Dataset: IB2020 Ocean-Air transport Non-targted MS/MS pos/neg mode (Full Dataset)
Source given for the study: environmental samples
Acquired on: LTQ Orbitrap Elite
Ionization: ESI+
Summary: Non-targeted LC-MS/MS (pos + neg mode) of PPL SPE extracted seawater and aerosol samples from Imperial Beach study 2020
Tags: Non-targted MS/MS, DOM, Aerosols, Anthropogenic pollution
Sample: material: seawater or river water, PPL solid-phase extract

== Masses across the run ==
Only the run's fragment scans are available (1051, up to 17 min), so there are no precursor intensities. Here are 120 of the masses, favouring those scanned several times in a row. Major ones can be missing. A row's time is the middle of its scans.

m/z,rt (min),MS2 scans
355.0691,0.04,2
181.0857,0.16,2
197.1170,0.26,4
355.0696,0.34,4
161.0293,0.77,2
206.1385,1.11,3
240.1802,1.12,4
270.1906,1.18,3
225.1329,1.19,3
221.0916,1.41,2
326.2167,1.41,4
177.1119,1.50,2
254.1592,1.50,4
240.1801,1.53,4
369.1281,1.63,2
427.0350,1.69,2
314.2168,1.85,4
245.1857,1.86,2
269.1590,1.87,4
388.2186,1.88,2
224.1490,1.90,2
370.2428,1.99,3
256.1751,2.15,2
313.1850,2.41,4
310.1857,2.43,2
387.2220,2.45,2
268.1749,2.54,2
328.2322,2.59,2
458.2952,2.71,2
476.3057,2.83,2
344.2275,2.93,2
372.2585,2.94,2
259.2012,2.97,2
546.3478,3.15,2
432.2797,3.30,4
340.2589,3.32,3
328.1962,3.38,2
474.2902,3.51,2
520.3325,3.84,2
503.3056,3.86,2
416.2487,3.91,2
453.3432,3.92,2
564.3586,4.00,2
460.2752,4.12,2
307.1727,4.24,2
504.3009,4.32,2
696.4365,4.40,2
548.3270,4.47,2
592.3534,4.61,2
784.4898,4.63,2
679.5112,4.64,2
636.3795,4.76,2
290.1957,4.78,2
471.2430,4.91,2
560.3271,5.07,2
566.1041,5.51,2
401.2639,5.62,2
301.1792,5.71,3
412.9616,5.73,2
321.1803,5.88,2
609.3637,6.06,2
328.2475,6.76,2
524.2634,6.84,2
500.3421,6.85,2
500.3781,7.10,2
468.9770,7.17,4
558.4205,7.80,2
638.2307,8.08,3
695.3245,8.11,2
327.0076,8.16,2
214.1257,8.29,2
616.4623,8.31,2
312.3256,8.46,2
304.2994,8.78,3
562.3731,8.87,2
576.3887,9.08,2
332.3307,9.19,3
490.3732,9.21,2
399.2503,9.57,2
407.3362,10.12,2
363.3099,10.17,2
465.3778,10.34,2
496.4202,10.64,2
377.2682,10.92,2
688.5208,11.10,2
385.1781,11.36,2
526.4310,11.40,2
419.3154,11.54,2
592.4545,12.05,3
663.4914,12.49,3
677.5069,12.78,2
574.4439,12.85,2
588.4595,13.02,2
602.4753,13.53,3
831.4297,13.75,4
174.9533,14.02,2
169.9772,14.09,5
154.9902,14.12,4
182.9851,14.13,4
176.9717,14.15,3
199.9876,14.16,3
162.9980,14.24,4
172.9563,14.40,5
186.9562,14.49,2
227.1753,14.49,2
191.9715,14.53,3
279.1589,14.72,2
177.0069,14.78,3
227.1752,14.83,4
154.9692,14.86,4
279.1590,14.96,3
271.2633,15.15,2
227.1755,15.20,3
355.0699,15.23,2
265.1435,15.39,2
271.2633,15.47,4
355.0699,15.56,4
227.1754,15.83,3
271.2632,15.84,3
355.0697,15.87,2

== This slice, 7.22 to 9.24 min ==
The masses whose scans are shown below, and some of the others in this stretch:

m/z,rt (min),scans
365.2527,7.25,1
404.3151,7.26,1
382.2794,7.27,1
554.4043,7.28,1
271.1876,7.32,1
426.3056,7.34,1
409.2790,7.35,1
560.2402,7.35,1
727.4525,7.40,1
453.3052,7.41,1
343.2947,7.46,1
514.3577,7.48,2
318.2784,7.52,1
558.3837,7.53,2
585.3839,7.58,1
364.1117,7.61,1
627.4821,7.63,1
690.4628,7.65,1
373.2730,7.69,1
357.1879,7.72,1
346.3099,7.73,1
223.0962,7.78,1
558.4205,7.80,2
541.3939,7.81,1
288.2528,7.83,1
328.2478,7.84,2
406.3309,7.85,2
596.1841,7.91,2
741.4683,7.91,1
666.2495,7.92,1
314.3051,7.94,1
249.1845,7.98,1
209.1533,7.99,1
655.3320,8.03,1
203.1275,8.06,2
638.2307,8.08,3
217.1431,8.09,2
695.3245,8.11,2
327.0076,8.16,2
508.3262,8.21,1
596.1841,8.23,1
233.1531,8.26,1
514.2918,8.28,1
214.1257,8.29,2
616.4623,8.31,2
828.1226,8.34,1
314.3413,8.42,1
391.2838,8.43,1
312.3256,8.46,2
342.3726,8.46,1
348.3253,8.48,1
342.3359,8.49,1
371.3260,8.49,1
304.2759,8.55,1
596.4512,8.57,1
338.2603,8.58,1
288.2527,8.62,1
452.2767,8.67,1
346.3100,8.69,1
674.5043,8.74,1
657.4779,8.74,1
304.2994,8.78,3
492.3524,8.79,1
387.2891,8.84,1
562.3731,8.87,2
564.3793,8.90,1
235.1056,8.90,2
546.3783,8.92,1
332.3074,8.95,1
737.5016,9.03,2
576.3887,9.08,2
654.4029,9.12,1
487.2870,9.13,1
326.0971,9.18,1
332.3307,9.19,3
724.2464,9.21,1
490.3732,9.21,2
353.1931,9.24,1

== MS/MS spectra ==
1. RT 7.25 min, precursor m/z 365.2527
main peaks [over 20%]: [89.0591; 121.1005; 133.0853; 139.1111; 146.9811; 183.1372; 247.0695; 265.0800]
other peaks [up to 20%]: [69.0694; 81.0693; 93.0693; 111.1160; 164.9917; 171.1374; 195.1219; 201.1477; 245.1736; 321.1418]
C18H37O7+; most likely C18H36O7 as [M+H]+. No structure assigned. (p = 0.97).
Peaks: 69.0694 C5H9+; 81.0693 C6H9+; 89.0591 C4H9O2+; 93.0693 C7H9+; 111.1160 C8H15+; 121.1005 C9H13+; 133.0853 C6H13O3+; 139.1111 C9H15O+; 171.1374 C10H19O2+; 183.1372 C11H19O2+; 195.1219 C8H19O5+; 201.1477 C11H21O3+; 245.1736 C13H25O4+

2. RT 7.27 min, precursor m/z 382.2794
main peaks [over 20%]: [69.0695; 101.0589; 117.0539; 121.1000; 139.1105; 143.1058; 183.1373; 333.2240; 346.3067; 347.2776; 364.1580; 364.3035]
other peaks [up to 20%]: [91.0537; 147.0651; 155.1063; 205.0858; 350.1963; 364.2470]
Ion formula C18H40NO7+; adduct and structure open. This ion alone may not settle the call. (p = 0.95).
Peaks: 69.0695 C5H9+; 91.0537 C7H7+; 101.0589 C5H9O2+; 117.0539 C5H9O3+; 121.1000 C9H13+; 139.1105 C9H15O+; 143.1058 C8H15O2+; 147.0651 C6H11O4+; 155.1063 C9H15O2+; 183.1373 C11H19O2+

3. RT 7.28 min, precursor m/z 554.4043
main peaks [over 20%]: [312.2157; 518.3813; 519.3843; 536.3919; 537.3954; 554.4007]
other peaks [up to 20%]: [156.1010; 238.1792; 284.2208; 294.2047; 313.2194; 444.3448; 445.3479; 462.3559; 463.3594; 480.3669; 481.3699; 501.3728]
C31H56NO7+; most likely C31H55NO7 as [M+H]+. No structure assigned. (p = 0.75).
Peaks: 156.1010 C8H14NO2+; 238.1792 C14H24NO2+; 284.2208 C16H30NO3+; 294.2047 C17H28NO3+; 312.2157 C17H30NO4+; 444.3448 C28H46NO3+; 462.3559 C28H48NO4+ (C3H8O3 lost); 463.3594 C25H51O7+ (C6H5N lost); 480.3669 C28H50NO5+ (C3H6O2 lost); 518.3813 C31H52NO5+ (2 H2O lost); 536.3919 C31H54NO6+ (H2O lost); 554.4007 C31H56NO7+ precursor

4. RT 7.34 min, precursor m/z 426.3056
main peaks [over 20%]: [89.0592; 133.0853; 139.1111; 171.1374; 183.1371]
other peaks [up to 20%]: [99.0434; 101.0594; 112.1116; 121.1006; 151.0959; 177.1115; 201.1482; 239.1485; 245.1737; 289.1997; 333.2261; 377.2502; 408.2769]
C20H44NO8+; most likely C20H40O8 as [M+NH4]+. No structure assigned. (p = 0.97).
Peaks: 89.0592 C4H9O2+; 99.0434 C5H7O2+; 101.0594 C5H9O2+; 121.1006 C9H13+; 133.0853 C6H13O3+; 139.1111 C9H15O+; 151.0959 C6H15O4+; 171.1374 C10H19O2+; 177.1115 C8H17O4+; 183.1371 C11H19O2+; 201.1482 C11H21O3+; 239.1485 C10H23O6+; 333.2261 C17H33O6+; 377.2502 C19H37O7+
Possible structures for C20H40O8 [M+NH4]+ (probability): COC(=O)CCCCCCCCOCCOCCOCCOCCOCCO (in silico) 13%; not listed 87%

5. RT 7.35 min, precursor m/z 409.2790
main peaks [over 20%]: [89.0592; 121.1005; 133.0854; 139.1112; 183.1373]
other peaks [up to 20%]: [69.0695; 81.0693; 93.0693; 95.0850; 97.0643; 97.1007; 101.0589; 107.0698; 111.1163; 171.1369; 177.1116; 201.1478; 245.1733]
Elutes with scan 4, and together they fit one molecule, C20H40O8, as [M+NH4]+ there and [M+H]+ here. That would make the ion C20H41O8+.
Peaks: 69.0695 C5H9+; 81.0693 C6H9+; 89.0592 C4H9O2+; 93.0693 C7H9+; 95.0850 C7H11+; 97.0643 C6H9O+; 97.1007 C7H13+; 101.0589 C5H9O2+; 107.0698 C4H11O3+; 111.1163 C8H15+; 121.1005 C9H13+; 133.0854 C6H13O3+; 139.1112 C9H15O+; 171.1369 C10H19O2+; 177.1116 C8H17O4+; 183.1373 C11H19O2+; 201.1478 C11H21O3+; 245.1733 C13H25O4+

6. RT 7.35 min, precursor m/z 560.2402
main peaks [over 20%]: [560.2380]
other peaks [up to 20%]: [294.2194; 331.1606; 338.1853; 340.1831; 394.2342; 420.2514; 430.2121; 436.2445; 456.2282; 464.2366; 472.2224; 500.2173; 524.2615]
Precursor loses HCl to 524.2615, C2H4O2 to 500.2173.

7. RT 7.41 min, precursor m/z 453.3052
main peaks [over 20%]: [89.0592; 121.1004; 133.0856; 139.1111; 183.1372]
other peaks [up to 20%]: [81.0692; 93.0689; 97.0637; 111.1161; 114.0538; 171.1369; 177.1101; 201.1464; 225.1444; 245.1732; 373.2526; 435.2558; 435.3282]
C22H45O9+; most likely C22H44O9 as [M+H]+. No structure assigned. (p = 0.94).
Peaks: 81.0692 C6H9+; 89.0592 C4H9O2+; 93.0689 C7H9+; 97.0637 C6H9O+; 111.1161 C8H15+; 121.1004 C9H13+; 133.0856 C6H13O3+; 139.1111 C9H15O+; 171.1369 C10H19O2+; 183.1372 C11H19O2+; 245.1732 C13H25O4+

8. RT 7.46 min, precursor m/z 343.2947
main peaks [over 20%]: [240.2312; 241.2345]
Ion formula C19H39N2O3+; adduct and structure open. (p = 0.99).
Peaks: 240.2312 C15H30NO+

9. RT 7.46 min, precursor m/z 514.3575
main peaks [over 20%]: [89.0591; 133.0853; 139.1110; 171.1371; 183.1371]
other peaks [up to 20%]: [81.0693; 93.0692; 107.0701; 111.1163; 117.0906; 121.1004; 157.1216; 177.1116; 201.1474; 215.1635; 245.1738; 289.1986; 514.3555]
C24H52NO10+; most likely C24H48O10 as [M+NH4]+. No structure assigned. (p = 0.99). Likely class: Fatty Acyls.
Peaks: 81.0693 C6H9+; 89.0591 C4H9O2+; 107.0701 C4H11O3+; 111.1163 C8H15+; 121.1004 C9H13+; 133.0853 C6H13O3+; 139.1110 C9H15O+; 171.1371 C10H19O2+; 177.1116 C8H17O4+; 183.1371 C11H19O2+; 201.1474 C11H21O3+; 245.1738 C13H25O4+; 514.3555 C24H52NO10+ precursor
Possible structures for C24H48O10 [M+NH4]+ (probability): COC(=O)CCCCCCCCOCCOCCOCCOCCOCCOCCOCCO (in silico) 10%; not listed 90%

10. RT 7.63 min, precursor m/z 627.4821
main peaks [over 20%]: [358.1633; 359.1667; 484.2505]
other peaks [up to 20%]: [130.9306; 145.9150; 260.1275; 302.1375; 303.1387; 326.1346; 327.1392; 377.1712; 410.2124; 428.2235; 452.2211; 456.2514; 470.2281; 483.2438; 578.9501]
Best ion formula, uncertain: C36H67O8+. A better scan would help confirm this.

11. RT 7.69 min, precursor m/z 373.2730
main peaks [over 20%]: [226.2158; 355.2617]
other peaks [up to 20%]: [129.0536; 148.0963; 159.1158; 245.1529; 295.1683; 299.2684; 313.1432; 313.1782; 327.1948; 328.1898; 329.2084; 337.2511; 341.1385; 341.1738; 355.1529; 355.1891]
C24H37O3+; most likely C24H36O3 as [M+H]+. No structure assigned.

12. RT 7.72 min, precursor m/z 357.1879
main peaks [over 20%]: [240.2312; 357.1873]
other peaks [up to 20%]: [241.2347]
Best ion formula, uncertain: C16H30NaO7+. A better scan would help confirm this.

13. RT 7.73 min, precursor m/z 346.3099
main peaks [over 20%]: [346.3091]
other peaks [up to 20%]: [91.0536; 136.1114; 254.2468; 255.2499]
[M]+ of C23H40NO; a weak lead is CC(=O)CCCCCCCCCCCC[N+](C)(C)Cc1ccccc1 or something close to it. (p = 0.51).
Peaks: 91.0536 C7H7+; 136.1114 C9H14N+; 254.2468 C16H32NO+ (C7H8 lost); 346.3091 C23H40NO+ precursor

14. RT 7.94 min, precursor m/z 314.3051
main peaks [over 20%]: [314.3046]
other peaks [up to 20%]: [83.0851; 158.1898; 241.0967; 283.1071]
Ion formula C19H40NO2+; adduct and structure open.

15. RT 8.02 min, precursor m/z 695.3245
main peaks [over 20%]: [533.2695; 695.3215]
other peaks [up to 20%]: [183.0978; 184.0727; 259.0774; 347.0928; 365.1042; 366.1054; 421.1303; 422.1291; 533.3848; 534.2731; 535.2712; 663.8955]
Best ion formula, uncertain: C33H52NaO14+.
Peaks: 347.0928 C12H20NaO10+; 365.1042 C12H22NaO11+; 533.2695 C27H42NaO9+; 695.3215 C33H52NaO14+ precursor

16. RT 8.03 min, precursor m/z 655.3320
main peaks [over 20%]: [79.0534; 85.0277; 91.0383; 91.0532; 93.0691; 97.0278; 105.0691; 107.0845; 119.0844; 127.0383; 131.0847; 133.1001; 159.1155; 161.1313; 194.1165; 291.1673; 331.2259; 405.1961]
Best ion formula, uncertain: C33H51O13+.
Peaks: 79.0534 C6H7+; 85.0277 C4H5O2+; 91.0383 C3H7O3+; 91.0532 C7H7+; 93.0691 C7H9+; 97.0278 C5H5O2+; 105.0691 C8H9+; 107.0845 C8H11+; 119.0844 C9H11+; 127.0383 C6H7O3+; 131.0847 C10H11+; 133.1001 C10H13+; 159.1155 C12H15+; 161.1313 C12H17+; 331.2259 C21H31O3+; 405.1961 C15H33O12+

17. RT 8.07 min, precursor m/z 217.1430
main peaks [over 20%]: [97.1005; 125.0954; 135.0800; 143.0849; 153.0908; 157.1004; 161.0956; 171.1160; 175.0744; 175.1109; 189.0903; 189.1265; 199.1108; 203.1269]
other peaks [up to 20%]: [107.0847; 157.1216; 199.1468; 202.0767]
C11H21O4+; most likely C11H20O4 as [M+H]+. No structure assigned.

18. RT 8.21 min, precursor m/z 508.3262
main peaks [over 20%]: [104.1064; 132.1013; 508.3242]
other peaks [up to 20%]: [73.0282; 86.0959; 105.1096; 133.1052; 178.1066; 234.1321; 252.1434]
Likely CCC=CCC=CCC=CCC=CCC=CCC(=O)OCC(O)COC(OCC[N+](C)(C)C)C(=O)[O-] or a close isomer (C28H45NO7, [M+H]+). (p = 0.71).
Peaks: 104.1064 C5H14NO+; 132.1013 C6H14NO2+; 178.1066 C7H16NO4+; 508.3242 C28H46NO7+ precursor

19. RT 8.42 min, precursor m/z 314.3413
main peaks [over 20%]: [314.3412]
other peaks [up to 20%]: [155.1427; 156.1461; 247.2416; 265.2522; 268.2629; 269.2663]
Best ion formula, uncertain: C20H44NO+. A better scan would help confirm this.

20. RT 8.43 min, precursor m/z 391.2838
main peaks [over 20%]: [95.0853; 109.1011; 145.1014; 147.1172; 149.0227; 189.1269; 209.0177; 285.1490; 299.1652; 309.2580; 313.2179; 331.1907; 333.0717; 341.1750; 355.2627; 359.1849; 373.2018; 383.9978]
C24H39O4+; most likely C24H38O4 as [M+H]+. No structure assigned.

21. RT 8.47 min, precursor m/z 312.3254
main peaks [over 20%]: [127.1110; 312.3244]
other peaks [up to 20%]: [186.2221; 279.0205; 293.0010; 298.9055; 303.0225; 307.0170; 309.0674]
Ion formula C20H42NO+; adduct and structure open. A better scan would help confirm this.

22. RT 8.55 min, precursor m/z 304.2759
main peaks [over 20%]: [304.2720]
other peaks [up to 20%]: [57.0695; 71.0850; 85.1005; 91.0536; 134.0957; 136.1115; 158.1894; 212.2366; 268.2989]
Ranked ion formulas (unconfirmed): C18H39ClN+ 0.09. Precursor loses HCl to 268.2989. Low-mass fragments fit 136.1115 C9H14N+, 91.0536 C7H7+. Often a marker: 91.0536 (benzyl or tropylium); isomers are possible.

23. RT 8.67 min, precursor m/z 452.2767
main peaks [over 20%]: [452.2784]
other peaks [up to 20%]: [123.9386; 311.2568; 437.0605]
Best ion formula, uncertain: C21H43NO7P+.

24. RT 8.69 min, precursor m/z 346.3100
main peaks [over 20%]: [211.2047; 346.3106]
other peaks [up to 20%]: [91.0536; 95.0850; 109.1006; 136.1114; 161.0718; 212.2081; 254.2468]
C23H40NO+; most likely C23H40NO as [M]+. No structure assigned. (p = 0.73).
Peaks: 136.1114 C9H14N+; 211.2047 C14H27O+; 346.3106 C23H40NO+ precursor
Possible structures for C23H40NO [M]+ (probability): CCCCCCCCCCC(=O)CCC[N+](C)(C)Cc1ccccc1 (in silico) 10%; CCCCCCCCCC(=O)CCCC[N+](C)(C)Cc1ccccc1 (in silico) 5%; CCCCCCCCCCCC(=O)CC[N+](C)(C)Cc1ccccc1 (in silico) 3%; not listed 82%

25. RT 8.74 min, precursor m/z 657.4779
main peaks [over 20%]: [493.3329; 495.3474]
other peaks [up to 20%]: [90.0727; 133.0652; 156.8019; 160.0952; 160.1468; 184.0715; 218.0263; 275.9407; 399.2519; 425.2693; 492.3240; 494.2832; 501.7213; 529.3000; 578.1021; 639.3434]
Best ion formula, uncertain: C33H69O12+. A better scan would help confirm this. Some main peaks are unassigned, so the spectrum may be mixed.

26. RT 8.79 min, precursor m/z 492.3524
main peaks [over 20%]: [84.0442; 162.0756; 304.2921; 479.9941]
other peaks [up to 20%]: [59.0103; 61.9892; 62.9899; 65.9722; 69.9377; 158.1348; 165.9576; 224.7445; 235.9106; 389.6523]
Best ion formula, uncertain: C25H50NO8+. A better scan would help confirm this.

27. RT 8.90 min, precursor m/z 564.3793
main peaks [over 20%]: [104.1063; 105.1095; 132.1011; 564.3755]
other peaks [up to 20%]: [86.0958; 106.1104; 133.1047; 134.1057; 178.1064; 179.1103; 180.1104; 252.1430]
[M+H]+ of C32H51NO7; a weak lead is LDGCC 22:6, CCC=CCC=CCC=CCC=CCC=CCC=CCCC(=O)OCC(O)COC(OCC[N+](C)(C)C)C(=O)[O-] or something close to it. The selected precursor is its M+2 isotope peak. (p = 0.54)

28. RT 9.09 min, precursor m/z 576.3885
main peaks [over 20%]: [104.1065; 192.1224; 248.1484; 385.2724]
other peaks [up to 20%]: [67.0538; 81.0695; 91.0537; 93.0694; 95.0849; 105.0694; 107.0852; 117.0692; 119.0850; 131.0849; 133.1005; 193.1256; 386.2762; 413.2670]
Best ion formula, uncertain: C33H54NO7+. (p = 0.82).
Peaks: 67.0538 C5H7+; 81.0695 C6H9+; 91.0537 C7H7+; 93.0694 C7H9+; 95.0849 C7H11+; 104.1065 C5H14NO+; 105.0694 C8H9+; 107.0852 C8H11+; 117.0692 C9H9+; 119.0850 C9H11+; 131.0849 C10H11+; 133.1005 C10H13+; 192.1224 C8H18NO4+; 248.1484 C11H22NO5+; 385.2724 C25H37O3+; 413.2670 C26H37O4+

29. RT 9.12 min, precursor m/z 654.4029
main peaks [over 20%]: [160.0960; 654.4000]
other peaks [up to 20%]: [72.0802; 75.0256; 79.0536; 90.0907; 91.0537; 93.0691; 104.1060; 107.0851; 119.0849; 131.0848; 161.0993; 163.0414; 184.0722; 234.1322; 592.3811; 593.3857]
Ranked ion formulas (unconfirmed): C35H60NO8S+ 0.79. Assuming C35H60NO8S+: peaks explained: 592.3811 C33H54NO8+, 234.1322 C10H20NO5+, 163.0414 C6H11O3S+, 160.0960 C7H14NO3+, 131.0848 C10H11+, 119.0849 C9H11+, 107.0851 C8H11+, 104.1060 C5H14NO+, 93.0691 C7H9+, 91.0537 C7H7+, 90.0907 C4H12NO+, 79.0536 C6H7+, 75.0256 C3H7S+, 72.0802 C4H10N+.

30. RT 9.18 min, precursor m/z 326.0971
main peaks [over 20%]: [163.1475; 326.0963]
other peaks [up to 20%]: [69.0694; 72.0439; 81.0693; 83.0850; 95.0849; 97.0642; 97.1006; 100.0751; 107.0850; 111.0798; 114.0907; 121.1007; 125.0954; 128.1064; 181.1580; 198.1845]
Low-mass fragments fit 128.1064 C7H14NO+, 125.0954 C8H13O+, 121.1007 C9H13+, 114.0907 C6H12NO+, 111.0798 C7H11O+, 107.0850 C8H11+, 100.0751 C5H10NO+, 97.1006 C7H13+, 97.0642 C6H9O+, 95.0849 C7H11+, 83.0850 C6H11+, 81.0693 C6H9+, 72.0439 C3H6NO+, 69.0694 C5H9+.

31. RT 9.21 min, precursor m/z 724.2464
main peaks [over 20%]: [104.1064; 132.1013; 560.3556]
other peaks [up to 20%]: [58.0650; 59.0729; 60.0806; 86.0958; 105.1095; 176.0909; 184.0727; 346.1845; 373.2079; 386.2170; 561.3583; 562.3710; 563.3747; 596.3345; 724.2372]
Low-mass fragments fit 132.1013 C6H14NO2+, 104.1064 C5H14NO+. Often a marker: 104.1064 (choline); isomers are possible.

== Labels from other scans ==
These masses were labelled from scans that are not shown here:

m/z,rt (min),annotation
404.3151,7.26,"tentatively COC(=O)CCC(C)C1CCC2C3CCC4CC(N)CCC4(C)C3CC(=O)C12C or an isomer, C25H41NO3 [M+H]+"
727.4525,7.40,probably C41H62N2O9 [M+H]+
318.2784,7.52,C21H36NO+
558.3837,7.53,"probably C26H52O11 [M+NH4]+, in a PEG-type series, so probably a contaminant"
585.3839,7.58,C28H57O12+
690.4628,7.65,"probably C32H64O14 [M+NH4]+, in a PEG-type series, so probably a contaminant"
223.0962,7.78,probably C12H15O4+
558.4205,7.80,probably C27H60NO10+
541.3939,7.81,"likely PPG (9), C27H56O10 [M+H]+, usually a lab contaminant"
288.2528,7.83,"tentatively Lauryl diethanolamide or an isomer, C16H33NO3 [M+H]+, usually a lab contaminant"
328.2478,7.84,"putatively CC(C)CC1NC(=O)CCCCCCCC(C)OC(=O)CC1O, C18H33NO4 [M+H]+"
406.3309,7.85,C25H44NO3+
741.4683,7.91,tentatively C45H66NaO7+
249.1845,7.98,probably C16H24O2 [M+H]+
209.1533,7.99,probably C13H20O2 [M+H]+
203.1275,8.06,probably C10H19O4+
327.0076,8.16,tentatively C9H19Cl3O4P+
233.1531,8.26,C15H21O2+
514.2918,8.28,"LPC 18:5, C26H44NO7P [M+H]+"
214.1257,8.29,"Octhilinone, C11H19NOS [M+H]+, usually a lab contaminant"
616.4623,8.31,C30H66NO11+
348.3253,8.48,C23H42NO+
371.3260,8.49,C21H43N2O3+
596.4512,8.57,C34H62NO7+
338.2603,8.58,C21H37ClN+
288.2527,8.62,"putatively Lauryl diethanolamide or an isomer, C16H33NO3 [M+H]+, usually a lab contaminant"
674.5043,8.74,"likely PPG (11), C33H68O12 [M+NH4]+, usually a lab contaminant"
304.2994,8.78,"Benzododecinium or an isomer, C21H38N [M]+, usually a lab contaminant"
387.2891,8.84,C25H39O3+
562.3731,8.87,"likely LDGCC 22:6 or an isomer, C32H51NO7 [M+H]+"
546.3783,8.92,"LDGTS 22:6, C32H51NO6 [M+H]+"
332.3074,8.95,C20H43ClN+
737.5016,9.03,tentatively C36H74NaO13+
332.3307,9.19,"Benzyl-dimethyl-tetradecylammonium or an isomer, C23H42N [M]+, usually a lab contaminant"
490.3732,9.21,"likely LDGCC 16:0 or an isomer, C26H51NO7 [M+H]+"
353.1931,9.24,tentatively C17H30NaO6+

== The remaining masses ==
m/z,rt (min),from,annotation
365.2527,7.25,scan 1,probably C18H36O7 [M+H]+
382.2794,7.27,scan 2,probably C18H40NO7+
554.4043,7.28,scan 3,probably C31H55NO7 [M+H]+
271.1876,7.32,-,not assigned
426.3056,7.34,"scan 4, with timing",probably [M+NH4]+ of the molecule that gives 409.2790 (C20H40O8)
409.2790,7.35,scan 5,probably C20H40O8 [M+H]+
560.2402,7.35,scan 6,not assigned
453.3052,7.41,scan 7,probably C22H44O9 [M+H]+
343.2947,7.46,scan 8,C19H39N2O3+
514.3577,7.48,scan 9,"probably C24H48O10 [M+NH4]+, in a PEG-type series, so probably a contaminant"
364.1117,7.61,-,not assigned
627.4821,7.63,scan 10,tentatively C36H67O8+
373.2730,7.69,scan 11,probably C24H36O3 [M+H]+
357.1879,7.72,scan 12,tentatively C16H30NaO7+
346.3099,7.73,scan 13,"tentatively CC(=O)CCCCCCCCCCCC[N+](C)(C)Cc1ccccc1 or an isomer, C23H40NO [M]+, usually a lab contaminant"
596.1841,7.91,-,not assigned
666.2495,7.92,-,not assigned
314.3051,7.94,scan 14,probably C19H40NO2+
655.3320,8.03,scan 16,tentatively C33H51O13+
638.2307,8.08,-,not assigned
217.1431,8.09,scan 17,probably C11H20O4 [M+H]+
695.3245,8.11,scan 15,tentatively C33H52NaO14+
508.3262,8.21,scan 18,"likely CCC=CCC=CCC=CCC=CCC=CCC(=O)OCC(O)COC(OCC[N+](C)(C)C)C(=O)[O-] or an isomer, C28H45NO7 [M+H]+"
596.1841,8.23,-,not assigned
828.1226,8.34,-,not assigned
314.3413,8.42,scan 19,tentatively C20H44NO+
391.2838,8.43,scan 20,probably C24H38O4 [M+H]+
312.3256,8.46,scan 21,probably C20H42NO+
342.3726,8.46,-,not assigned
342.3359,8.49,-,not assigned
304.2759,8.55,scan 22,not assigned
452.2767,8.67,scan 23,tentatively C21H43NO7P+
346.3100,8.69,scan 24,probably C23H40NO [M]+
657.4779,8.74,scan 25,tentatively C33H69O12+ (the spectrum may be mixed)
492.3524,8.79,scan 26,tentatively C25H50NO8+
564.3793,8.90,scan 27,perhaps an isotope peak of C32H52NO7+
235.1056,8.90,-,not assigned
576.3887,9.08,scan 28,tentatively C33H54NO7+
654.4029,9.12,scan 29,not assigned
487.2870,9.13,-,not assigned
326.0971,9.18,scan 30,not assigned
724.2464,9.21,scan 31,not assigned

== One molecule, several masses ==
- At 7.35 min, 2 masses probably come from one molecule, C20H40O8: 409.2790 [M+H]+ and 426.3056 [M+NH4]+.